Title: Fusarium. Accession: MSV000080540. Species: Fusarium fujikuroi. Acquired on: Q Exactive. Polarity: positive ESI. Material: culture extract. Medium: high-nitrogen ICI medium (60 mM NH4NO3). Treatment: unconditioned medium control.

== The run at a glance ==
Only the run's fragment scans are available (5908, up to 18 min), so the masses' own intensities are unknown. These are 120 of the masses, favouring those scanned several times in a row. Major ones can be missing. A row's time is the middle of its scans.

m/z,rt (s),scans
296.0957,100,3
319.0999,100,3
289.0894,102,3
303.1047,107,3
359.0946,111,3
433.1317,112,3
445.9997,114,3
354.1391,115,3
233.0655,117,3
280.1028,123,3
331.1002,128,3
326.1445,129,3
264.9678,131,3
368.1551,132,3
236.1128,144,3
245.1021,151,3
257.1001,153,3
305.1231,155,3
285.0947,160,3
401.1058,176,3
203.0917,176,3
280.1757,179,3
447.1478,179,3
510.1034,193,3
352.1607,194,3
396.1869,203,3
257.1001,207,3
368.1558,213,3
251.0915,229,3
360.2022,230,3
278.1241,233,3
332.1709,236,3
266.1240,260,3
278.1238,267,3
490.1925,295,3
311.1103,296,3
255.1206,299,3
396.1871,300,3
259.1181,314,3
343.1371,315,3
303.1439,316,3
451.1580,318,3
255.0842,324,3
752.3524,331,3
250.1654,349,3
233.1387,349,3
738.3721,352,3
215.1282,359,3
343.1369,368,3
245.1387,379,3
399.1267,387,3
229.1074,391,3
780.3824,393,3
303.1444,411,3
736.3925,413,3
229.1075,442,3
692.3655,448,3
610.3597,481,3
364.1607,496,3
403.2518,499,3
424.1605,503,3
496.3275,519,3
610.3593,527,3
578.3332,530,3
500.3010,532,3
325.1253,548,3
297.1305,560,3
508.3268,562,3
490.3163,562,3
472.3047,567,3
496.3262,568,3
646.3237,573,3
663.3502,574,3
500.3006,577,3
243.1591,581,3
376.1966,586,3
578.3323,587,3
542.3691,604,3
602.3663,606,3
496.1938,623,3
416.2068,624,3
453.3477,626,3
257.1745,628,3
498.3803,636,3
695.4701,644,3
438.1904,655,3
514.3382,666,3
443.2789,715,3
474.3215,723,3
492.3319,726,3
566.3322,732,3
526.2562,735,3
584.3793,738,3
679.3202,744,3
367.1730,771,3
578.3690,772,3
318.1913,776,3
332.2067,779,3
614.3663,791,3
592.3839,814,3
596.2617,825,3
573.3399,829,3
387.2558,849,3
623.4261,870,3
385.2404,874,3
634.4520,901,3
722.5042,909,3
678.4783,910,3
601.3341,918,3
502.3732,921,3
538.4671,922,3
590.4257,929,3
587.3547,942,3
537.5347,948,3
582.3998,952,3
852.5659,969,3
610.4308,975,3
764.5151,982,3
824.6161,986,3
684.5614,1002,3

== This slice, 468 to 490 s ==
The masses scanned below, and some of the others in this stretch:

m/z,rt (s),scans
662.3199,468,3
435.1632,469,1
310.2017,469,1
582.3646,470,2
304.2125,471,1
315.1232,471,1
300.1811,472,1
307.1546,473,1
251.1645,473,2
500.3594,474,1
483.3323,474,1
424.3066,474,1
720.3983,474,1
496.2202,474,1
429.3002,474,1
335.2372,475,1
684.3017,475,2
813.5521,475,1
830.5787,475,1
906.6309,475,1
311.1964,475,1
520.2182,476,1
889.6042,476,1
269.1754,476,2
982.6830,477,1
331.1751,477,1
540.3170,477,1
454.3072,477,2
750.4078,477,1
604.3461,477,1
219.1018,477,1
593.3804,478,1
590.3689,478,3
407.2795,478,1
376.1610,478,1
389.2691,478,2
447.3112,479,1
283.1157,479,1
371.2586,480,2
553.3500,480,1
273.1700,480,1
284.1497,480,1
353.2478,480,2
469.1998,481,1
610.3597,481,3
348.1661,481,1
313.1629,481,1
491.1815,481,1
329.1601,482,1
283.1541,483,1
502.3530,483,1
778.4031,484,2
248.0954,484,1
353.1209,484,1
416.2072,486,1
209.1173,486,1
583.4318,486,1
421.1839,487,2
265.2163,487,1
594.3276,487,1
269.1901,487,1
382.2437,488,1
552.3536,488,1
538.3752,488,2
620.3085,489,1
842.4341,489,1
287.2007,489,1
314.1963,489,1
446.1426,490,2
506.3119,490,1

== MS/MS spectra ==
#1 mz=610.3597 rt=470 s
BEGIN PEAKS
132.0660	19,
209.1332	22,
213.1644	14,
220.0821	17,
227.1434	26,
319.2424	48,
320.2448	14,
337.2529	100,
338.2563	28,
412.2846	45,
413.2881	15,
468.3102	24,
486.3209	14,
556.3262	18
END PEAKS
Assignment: By mass alone: 132.0660 C5H10NO3+.

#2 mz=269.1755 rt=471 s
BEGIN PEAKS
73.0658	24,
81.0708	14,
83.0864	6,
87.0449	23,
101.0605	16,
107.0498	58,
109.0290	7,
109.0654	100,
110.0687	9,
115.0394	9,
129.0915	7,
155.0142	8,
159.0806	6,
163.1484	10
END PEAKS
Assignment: Likely formula C15H24O4 ([M+H]+, ion C15H25O4+).
Fragment ions: 163.1484: C12H19+; 129.0915: C7H13O2+; 115.0394: C5H7O3+; 109.0654: C7H9O+; 109.0290: C6H5O2+; 107.0498: C7H7O+; 101.0605: C5H9O2+; 87.0449: C4H7O2+; 83.0864: C6H11+; 81.0708: C6H9+; 73.0658: C4H9O+

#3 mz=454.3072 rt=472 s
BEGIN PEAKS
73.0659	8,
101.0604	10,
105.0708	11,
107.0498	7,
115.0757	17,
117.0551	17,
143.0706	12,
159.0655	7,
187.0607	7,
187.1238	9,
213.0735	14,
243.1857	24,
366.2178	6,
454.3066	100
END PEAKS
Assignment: By mass alone: 117.0551 C5H9O3+, 107.0498 C7H7O+, 105.0708 C8H9+, 101.0604 C5H9O2+, 73.0659 C4H9O+.

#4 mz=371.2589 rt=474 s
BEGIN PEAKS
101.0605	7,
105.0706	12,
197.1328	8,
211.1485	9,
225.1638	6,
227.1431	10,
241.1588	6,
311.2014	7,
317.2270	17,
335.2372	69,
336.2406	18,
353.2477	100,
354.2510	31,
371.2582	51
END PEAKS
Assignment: Likely formula C24H38O5 ([M+H-2H2O]+, ion C24H35O3+).
Fragment ions: 371.2582: precursor; 353.2477: C24H33O2+ loss of H2O; 335.2372: C24H31O+ loss of 2 H2O; 317.2270: C24H29+ loss of 3 H2O; 311.2014: C21H27O2+ loss of C3H8O; 241.1588: C17H21O+; 227.1431: C16H19O+; 225.1638: C17H21+; 211.1485: C16H19+; 197.1328: C15H17+; 105.0706: C8H9+; 101.0605: C5H9O2+
Chance of each structure for C24H38O5 [M+H-2H2O]+: CC(CCC(=O)O)C1CCC2C3C(=CC(O)C12C)C1(C)CCC(O)CC1CC3O: 0.12; CC(CCC(=O)O)C1CCC2C3C(=O)C(O)C4CC(O)CCC4(C)C3CCC12C: 0.10; CC(CCC(=O)O)C1CCC2C3C(O)C=C4CC(O)CCC4(C)C3C(O)CC12C: 0.03; something else: 0.75

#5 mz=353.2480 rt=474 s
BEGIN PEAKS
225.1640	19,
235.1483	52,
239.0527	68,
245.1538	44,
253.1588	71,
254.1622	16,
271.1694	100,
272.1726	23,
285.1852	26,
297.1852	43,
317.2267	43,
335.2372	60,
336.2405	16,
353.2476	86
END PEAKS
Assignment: Composition C24H33O2+; not identified further. A better scan would help confirm this.
Fragment ions: 353.2476: precursor; 335.2372: C24H31O+ loss of H2O; 317.2267: C24H29+ loss of 2 H2O; 297.1852: C20H25O2+ loss of C4H8; 285.1852: C19H25O2+ loss of C5H8; 271.1694: C18H23O2+ loss of C6H10; 253.1588: C18H21O+; 245.1538: C16H21O2+; 235.1483: C18H19+; 225.1640: C17H21+

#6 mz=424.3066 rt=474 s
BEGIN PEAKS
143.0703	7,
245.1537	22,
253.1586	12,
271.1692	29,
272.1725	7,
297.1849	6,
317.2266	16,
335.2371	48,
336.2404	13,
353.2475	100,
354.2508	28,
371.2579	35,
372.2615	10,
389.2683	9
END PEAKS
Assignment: [M+NH4]+ of C24H38O5; best candidate, uncertain: 7-Ketodeoxycholic acid, CC(CCC(=O)O)C1CCC2C3C(=O)CC4CC(O)CCC4(C)C3CC(O)C12C. Class: Steroids and steroid derivatives.
Fragment ions: 389.2683: C24H37O4+ loss of H2O + NH3; 371.2579: C24H35O3+ loss of 2 H2O + NH3; 353.2475: C24H33O2+; 335.2371: C24H31O+
Chance of each structure for C24H38O5 [M+NH4]+: 7-Ketodeoxycholic acid, CC(CCC(=O)O)C1CCC2C3C(=O)CC4CC(O)CCC4(C)C3CC(O)C12C: 0.65; something else: 0.35

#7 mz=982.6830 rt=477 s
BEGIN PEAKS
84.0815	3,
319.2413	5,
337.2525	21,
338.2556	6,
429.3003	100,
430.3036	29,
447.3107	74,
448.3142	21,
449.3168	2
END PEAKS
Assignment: Likely formula C27H46O7 ([2M+NH4]+, ion C54H96NO14+). Class: Steroids and steroid derivatives. This ion alone may not settle the call.
Fragment ions: 447.3107: C27H43O5+; 429.3003: C27H41O4+; 337.2525: C24H33O+

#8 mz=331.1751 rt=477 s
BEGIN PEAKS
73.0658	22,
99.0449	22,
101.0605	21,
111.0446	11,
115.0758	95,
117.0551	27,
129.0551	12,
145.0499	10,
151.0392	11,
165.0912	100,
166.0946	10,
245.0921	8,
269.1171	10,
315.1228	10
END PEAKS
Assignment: Best ion formula, uncertain: C16H27O7+. This ion alone may not settle the call.
Fragment ions: 165.0912: C10H13O2+; 151.0392: C8H7O3+; 145.0499: C6H9O4+; 129.0551: C6H9O3+; 117.0551: C5H9O3+; 115.0758: C6H11O2+; 111.0446: C6H7O2+; 101.0605: C5H9O2+; 99.0449: C5H7O2+; 73.0658: C4H9O+

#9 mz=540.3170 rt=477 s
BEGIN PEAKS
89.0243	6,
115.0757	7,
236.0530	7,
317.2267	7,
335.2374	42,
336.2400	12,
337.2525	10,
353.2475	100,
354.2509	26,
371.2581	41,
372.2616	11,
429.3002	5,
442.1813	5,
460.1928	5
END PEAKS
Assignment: Likely formula C28H42O9 ([M+NH4]+, ion C28H46NO9+). Some main peaks are unassigned, so the spectrum may be mixed.

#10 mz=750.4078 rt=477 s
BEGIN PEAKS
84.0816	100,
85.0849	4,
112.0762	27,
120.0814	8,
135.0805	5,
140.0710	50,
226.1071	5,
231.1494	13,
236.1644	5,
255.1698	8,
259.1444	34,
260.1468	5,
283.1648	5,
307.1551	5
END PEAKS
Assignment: By mass alone: 120.0814 C8H10N+, 112.0762 C6H10NO+, 84.0816 C5H10N+.

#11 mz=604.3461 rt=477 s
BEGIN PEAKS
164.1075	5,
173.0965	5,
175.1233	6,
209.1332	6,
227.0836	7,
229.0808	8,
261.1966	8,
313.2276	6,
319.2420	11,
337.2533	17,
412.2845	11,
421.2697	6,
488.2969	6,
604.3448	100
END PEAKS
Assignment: Not annotated.

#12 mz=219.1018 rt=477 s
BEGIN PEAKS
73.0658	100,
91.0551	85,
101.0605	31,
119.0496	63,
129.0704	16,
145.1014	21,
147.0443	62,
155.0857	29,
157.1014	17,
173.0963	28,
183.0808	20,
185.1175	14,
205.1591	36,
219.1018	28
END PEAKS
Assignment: Composition C13H15O3+; not identified further.
Fragment ions: 219.1018: precursor; 183.0808: C13H11O+ loss of 2 H2O; 173.0963: C12H13O+ loss of CH2O2; 157.1014: C12H13+ loss of CH2O3; 155.0857: C12H11+ loss of CH2O2 + H2O; 147.0443: C9H7O2+ loss of C4H8O; 145.1014: C11H13+ loss of C2H2O3; 129.0704: C10H9+ loss of C3H6O3; 119.0496: C8H7O+; 101.0605: C5H9O2+; 91.0551: C7H7+; 73.0658: C4H9O+

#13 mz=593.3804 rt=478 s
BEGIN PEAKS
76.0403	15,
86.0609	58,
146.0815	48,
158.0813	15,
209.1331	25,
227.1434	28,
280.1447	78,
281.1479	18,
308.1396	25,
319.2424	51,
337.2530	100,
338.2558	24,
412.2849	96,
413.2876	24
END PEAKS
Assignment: By mass alone: 146.0815 C6H12NO3+, 86.0609 C4H8NO+, 76.0403 C2H6NO2+.

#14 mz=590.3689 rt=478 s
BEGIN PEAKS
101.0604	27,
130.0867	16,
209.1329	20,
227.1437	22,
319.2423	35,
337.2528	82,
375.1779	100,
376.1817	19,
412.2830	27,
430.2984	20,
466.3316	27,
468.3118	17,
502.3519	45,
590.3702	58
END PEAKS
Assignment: Likely formula C33H51NO8 ([M+H]+, ion C33H52NO8+).
Fragment ions: 590.3702: precursor; 468.3118: C29H42NO4+; 466.3316: C30H44NO3+; 430.2984: C26H40NO4+; 412.2830: C23H40O6+•; 337.2528: C24H33O+; 319.2423: C24H31+; 227.1437: C16H19O+; 209.1329: C16H17+; 130.0867: C6H12NO2+; 101.0604: C5H9O2+

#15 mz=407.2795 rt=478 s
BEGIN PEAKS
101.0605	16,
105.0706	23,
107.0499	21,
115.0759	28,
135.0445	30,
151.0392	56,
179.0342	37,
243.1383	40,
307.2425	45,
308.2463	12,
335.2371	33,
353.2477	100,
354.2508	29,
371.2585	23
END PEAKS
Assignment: Elutes with scan 4, and the two masses fit one molecule, C24H38O5, as [M+H-2H2O]+ there and [M+H]+ here. The ion is then C24H39O5+.
Fragment ions: 371.2585: C24H35O3+ loss of 2 H2O; 353.2477: C24H33O2+ loss of 3 H2O; 335.2371: C24H31O+; 307.2425: C23H31+; 179.0342: C9H7O4+; 151.0392: C8H7O3+; 135.0445: C8H7O2+; 115.0759: C6H11O2+; 107.0499: C7H7O+; 105.0706: C8H9+; 101.0605: C5H9O2+

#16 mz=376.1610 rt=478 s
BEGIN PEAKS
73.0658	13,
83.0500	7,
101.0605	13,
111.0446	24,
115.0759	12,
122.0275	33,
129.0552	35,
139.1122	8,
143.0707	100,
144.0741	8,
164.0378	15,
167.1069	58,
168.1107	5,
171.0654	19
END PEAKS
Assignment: Tentative formulas, best first: C17H30NO4S2+, score 0.80. The first would be C17H29NO4S2 as [M+H]+. Assuming C17H30NO4S2+: peaks explained: 171.0654 C8H11O4+, 167.1069 C10H15O2+, 164.0378 C5H10NO3S+, 139.1122 C9H15O+, 129.0552 C6H9O3+, 122.0275 C3H8NO2S+, 115.0759 C6H11O2+, 111.0446 C6H7O2+, 101.0605 C5H9O2+, 83.0500 C5H7O+, 73.0658 C4H9O+.

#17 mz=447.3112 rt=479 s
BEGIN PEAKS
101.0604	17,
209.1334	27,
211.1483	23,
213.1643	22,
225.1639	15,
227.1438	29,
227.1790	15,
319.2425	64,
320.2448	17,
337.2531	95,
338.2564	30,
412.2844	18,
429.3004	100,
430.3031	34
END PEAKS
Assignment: Elutes with scan 7, and together they fit one molecule, C27H46O7, as [2M+NH4]+ there and [M+H-2H2O]+ here. That would make the ion C27H43O5+.
Fragment ions: 429.3004: C27H41O4+ loss of H2O; 337.2531: C24H33O+; 319.2425: C24H31+; 227.1790: C17H23+; 227.1438: C16H19O+; 225.1639: C17H21+; 213.1643: C16H21+; 211.1483: C16H19+; 209.1334: C16H17+; 101.0604: C5H9O2+

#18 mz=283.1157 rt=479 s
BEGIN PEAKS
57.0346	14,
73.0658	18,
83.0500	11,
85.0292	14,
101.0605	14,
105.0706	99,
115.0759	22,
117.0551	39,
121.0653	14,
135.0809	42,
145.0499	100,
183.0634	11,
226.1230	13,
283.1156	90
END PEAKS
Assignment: Best ion formula, uncertain: C12H20NaO6+. This ion alone may not settle the call.
Fragment ions: 283.1156: precursor; 183.0634: C7H12NaO4+; 145.0499: C6H9O4+; 135.0809: C9H11O+; 121.0653: C8H9O+; 117.0551: C5H9O3+; 115.0759: C6H11O2+; 105.0706: C8H9+; 101.0605: C5H9O2+; 85.0292: C4H5O2+; 83.0500: C5H7O+; 73.0658: C4H9O+; 57.0346: C3H5O+

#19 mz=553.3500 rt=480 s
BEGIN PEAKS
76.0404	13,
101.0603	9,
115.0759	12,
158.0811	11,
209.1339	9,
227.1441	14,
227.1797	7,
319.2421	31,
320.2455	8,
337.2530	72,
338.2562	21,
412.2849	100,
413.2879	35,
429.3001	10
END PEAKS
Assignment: Best ion formula, uncertain: C29H49N2O8+.
Fragment ions: 429.3001: C27H41O4+; 412.2849: C26H38NO3+; 227.1797: C17H23+; 227.1441: C16H19O+; 209.1339: C16H17+; 158.0811: C7H12NO3+; 115.0759: C6H11O2+; 101.0603: C5H9O2+; 76.0404: C2H6NO2+

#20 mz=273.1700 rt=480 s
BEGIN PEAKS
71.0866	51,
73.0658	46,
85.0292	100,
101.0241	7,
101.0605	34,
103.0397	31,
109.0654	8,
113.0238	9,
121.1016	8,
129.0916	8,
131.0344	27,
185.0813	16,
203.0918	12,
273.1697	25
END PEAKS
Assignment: Tentative formulas, best first: C14H25O5+, score 0.86. The first would be C14H24O5 as [M+H]+. Assuming C14H25O5+: fragments: 203.0918 C9H15O5+, 185.0813 C9H13O4+, 131.0344 C5H7O4+, 129.0916 C7H13O2+, 121.1016 C9H13+, 113.0238 C5H5O3+, 109.0654 C7H9O+, 103.0397 C4H7O3+, 101.0605 C5H9O2+, 101.0241 C4H5O3+, 85.0292 C4H5O2+, 73.0658 C4H9O+, 71.0866 C5H11+.

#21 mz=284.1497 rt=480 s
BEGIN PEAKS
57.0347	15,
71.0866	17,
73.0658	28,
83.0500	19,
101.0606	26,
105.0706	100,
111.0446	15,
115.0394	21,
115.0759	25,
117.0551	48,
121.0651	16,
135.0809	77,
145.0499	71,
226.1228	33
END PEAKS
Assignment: Likely formula C14H18O5 ([M+NH4]+, ion C14H22NO5+).
Fragment ions: 145.0499: C6H9O4+; 135.0809: C9H11O+; 121.0651: C8H9O+; 117.0551: C5H9O3+; 115.0759: C6H11O2+; 115.0394: C5H7O3+; 111.0446: C6H7O2+; 105.0706: C8H9+; 101.0606: C5H9O2+; 83.0500: C5H7O+; 73.0658: C4H9O+; 71.0866: C5H11+; 57.0347: C3H5O+

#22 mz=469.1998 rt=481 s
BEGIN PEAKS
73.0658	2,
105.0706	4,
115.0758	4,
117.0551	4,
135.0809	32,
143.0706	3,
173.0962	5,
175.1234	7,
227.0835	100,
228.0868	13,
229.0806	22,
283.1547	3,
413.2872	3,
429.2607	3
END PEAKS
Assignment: Tentative formulas, best first: C22H33N2O7S+, score 0.14.

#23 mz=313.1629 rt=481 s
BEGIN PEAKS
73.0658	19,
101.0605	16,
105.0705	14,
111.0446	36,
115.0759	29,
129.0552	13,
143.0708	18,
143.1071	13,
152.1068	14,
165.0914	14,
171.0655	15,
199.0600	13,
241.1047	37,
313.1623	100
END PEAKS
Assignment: By mass alone: 129.0552 C6H9O3+, 115.0759 C6H11O2+, 111.0446 C6H7O2+, 105.0705 C8H9+, 101.0605 C5H9O2+, 73.0658 C4H9O+.

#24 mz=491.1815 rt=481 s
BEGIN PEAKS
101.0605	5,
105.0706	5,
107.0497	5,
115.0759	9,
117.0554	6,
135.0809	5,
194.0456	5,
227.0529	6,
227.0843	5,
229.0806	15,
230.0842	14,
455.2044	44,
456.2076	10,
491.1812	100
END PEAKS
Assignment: By mass alone: 117.0554 C5H9O3+, 115.0759 C6H11O2+, 107.0497 C7H7O+, 105.0706 C8H9+, 101.0605 C5H9O2+.

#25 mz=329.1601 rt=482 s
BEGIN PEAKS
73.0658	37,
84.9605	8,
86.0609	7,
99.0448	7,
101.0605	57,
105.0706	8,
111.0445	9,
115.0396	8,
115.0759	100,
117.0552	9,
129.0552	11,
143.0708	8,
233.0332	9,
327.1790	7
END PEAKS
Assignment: Best ion formula, uncertain: C16H25O7+. A better scan would help confirm this.
Fragment ions: 129.0552: C6H9O3+; 117.0552: C5H9O3+; 115.0759: C6H11O2+; 115.0396: C5H7O3+; 111.0445: C6H7O2+; 105.0706: C8H9+; 101.0605: C5H9O2+; 99.0448: C5H7O2+; 73.0658: C4H9O+

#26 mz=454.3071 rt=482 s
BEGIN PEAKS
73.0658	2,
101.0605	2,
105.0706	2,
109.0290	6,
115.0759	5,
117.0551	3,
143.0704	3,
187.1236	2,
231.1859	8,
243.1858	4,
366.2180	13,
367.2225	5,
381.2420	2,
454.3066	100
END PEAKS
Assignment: By mass alone: 117.0551 C5H9O3+, 115.0759 C6H11O2+, 109.0290 C6H5O2+, 105.0706 C8H9+, 101.0605 C5H9O2+, 73.0658 C4H9O+.

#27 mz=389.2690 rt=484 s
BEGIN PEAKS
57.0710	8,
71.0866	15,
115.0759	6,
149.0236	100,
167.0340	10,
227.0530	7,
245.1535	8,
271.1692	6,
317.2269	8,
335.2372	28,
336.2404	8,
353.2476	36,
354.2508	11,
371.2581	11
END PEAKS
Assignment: Comes out with scan 6, and the two masses fit one molecule, C24H38O5, as [M+NH4]+ there and [M+H-H2O]+ here. So this ion is probably C24H37O4+.
Fragment ions: 371.2581: C24H35O3+ loss of H2O; 353.2476: C24H33O2+ loss of 2 H2O; 335.2372: C24H31O+ loss of 3 H2O; 317.2269: C24H29+; 271.1692: C18H23O2+; 245.1535: C16H21O2+; 167.0340: C8H7O4+; 149.0236: C8H5O3+; 115.0759: C6H11O2+; 71.0866: C5H11+; 57.0710: C4H9+

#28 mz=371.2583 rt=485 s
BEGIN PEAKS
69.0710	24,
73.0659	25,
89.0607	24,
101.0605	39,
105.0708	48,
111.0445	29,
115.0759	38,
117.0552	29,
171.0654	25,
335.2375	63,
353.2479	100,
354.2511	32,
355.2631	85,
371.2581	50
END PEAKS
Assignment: Composition C24H35O3+; not identified further.
Fragment ions: 371.2581: precursor; 353.2479: C24H33O2+ loss of H2O; 335.2375: C24H31O+ loss of 2 H2O; 117.0552: C5H9O3+; 115.0759: C6H11O2+; 111.0445: C6H7O2+; 105.0708: C8H9+; 101.0605: C5H9O2+; 73.0659: C4H9O+; 69.0710: C5H9+

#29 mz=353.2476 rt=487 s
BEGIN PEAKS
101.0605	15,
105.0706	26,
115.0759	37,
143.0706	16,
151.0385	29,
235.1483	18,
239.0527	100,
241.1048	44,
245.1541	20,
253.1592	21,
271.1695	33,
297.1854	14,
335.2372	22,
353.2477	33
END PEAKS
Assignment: Best ion formula, uncertain: C24H33O2+. A better scan would help confirm this.
Fragment ions: 353.2477: precursor; 335.2372: C24H31O+ loss of H2O; 297.1854: C20H25O2+ loss of C4H8; 271.1695: C18H23O2+ loss of C6H10; 253.1592: C18H21O+; 245.1541: C16H21O2+; 235.1483: C18H19+; 115.0759: C6H11O2+; 105.0706: C8H9+; 101.0605: C5H9O2+

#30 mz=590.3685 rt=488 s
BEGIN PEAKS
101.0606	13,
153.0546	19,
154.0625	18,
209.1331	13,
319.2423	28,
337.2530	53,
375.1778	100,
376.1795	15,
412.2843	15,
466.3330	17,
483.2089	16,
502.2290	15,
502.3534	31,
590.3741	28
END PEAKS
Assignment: Likely formula C33H51NO8 ([M+H]+, ion C33H52NO8+).
Fragment ions: 590.3741: precursor; 502.3534: C30H48NO5+ loss of C3H4O3; 466.3330: C30H44NO3+; 412.2843: C26H38NO3+; 337.2530: C24H33O+; 319.2423: C24H31+; 209.1331: C16H17+; 154.0625: C8H10O3+•; 153.0546: C8H9O3+; 101.0606: C5H9O2+

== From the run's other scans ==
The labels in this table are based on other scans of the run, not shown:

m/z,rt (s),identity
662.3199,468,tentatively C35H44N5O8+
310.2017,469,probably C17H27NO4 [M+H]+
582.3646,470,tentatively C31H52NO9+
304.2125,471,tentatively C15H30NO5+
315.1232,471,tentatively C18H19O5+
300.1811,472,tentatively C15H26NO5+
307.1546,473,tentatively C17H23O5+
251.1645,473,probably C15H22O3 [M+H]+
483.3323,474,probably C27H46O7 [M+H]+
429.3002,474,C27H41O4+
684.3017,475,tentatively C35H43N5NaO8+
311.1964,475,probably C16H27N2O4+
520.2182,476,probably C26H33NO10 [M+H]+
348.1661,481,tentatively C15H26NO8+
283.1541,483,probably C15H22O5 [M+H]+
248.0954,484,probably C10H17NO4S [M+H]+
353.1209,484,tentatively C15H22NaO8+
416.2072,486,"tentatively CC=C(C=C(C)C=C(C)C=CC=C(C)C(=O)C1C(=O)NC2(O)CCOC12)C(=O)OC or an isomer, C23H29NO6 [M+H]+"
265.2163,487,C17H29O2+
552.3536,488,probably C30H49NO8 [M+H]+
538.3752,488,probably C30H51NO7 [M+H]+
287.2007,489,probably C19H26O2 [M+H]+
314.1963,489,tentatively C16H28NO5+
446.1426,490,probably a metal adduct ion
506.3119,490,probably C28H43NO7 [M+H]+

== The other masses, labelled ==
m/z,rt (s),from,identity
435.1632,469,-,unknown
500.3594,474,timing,probably [M+NH4]+ of the molecule that gives 483.3323 (C27H46O7)
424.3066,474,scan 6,"tentatively 7-Ketodeoxycholic acid, C24H38O5 [M+NH4]+"
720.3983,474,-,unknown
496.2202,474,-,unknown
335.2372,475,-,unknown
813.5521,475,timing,probably [2M+H]+ of the molecule that gives 424.3066 (tentatively 7-Ketodeoxycholic acid)
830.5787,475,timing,probably [2M+NH4]+ of the molecule that gives 424.3066 (tentatively 7-Ketodeoxycholic acid)
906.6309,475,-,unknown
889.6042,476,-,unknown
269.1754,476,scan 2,probably C15H24O4 [M+H]+
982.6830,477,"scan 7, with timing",probably [2M+NH4]+ of the molecule that gives 483.3323 (C27H46O7)
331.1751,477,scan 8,tentatively C16H27O7+
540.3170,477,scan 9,probably C28H42O9 [M+NH4]+ (the spectrum may be mixed)
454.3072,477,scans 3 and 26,unknown
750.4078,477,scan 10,unknown
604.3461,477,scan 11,unknown
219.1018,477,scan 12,C13H15O3+
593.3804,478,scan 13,unknown
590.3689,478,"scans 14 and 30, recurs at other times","probably C33H51NO8 [M+H]+ (perhaps background, or a peak's tail)"
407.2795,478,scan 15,C24H39O5+
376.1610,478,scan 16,unknown
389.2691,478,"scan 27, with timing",probably [M+H-H2O]+ of the molecule that gives 424.3066 (tentatively 7-Ketodeoxycholic acid)
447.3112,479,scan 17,C27H43O5+
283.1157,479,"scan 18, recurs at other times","tentatively C12H20NaO6+ (perhaps background, or a peak's tail)"
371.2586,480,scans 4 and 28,probably C24H38O5 [M+H-2H2O]+
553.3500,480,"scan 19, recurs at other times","tentatively C29H49N2O8+ (perhaps background, or a peak's tail)"
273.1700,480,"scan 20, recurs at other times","unknown (perhaps background, or a peak's tail)"
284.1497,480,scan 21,probably C14H18O5 [M+NH4]+
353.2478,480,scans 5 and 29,probably C24H33O2+
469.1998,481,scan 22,unknown
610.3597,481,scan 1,unknown
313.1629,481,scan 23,unknown
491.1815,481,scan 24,unknown
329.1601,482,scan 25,tentatively C16H25O7+
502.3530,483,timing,probably [M+H-2H2O]+ of the molecule that gives 538.3752 (C30H51NO7)
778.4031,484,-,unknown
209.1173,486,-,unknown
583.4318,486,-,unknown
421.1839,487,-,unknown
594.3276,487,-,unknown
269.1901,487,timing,probably [M+H-H2O]+ of the molecule that gives 287.2007 (C19H26O2)
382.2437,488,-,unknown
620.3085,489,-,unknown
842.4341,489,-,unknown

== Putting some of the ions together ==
- At 474 s, 3 masses probably come from one molecule, C27H46O7: 483.3323 [M+H]+, 500.3594 [M+NH4]+ and 982.6830 [2M+NH4]+.
- At 474 s, 4 masses probably come from one molecule, tentatively 7-Ketodeoxycholic acid (C24H38O5): 424.3066 [M+NH4]+, 389.2691 [M+H-H2O]+, 813.5521 [2M+H]+ and 830.5787 [2M+NH4]+.
- At 488 s, 2 masses probably come from one molecule, C30H51NO7: 538.3752 [M+H]+ and 502.3530 [M+H-2H2O]+.
- At 489 s, 2 masses probably come from one molecule, C19H26O2: 287.2007 [M+H]+ and 269.1901 [M+H-H2O]+.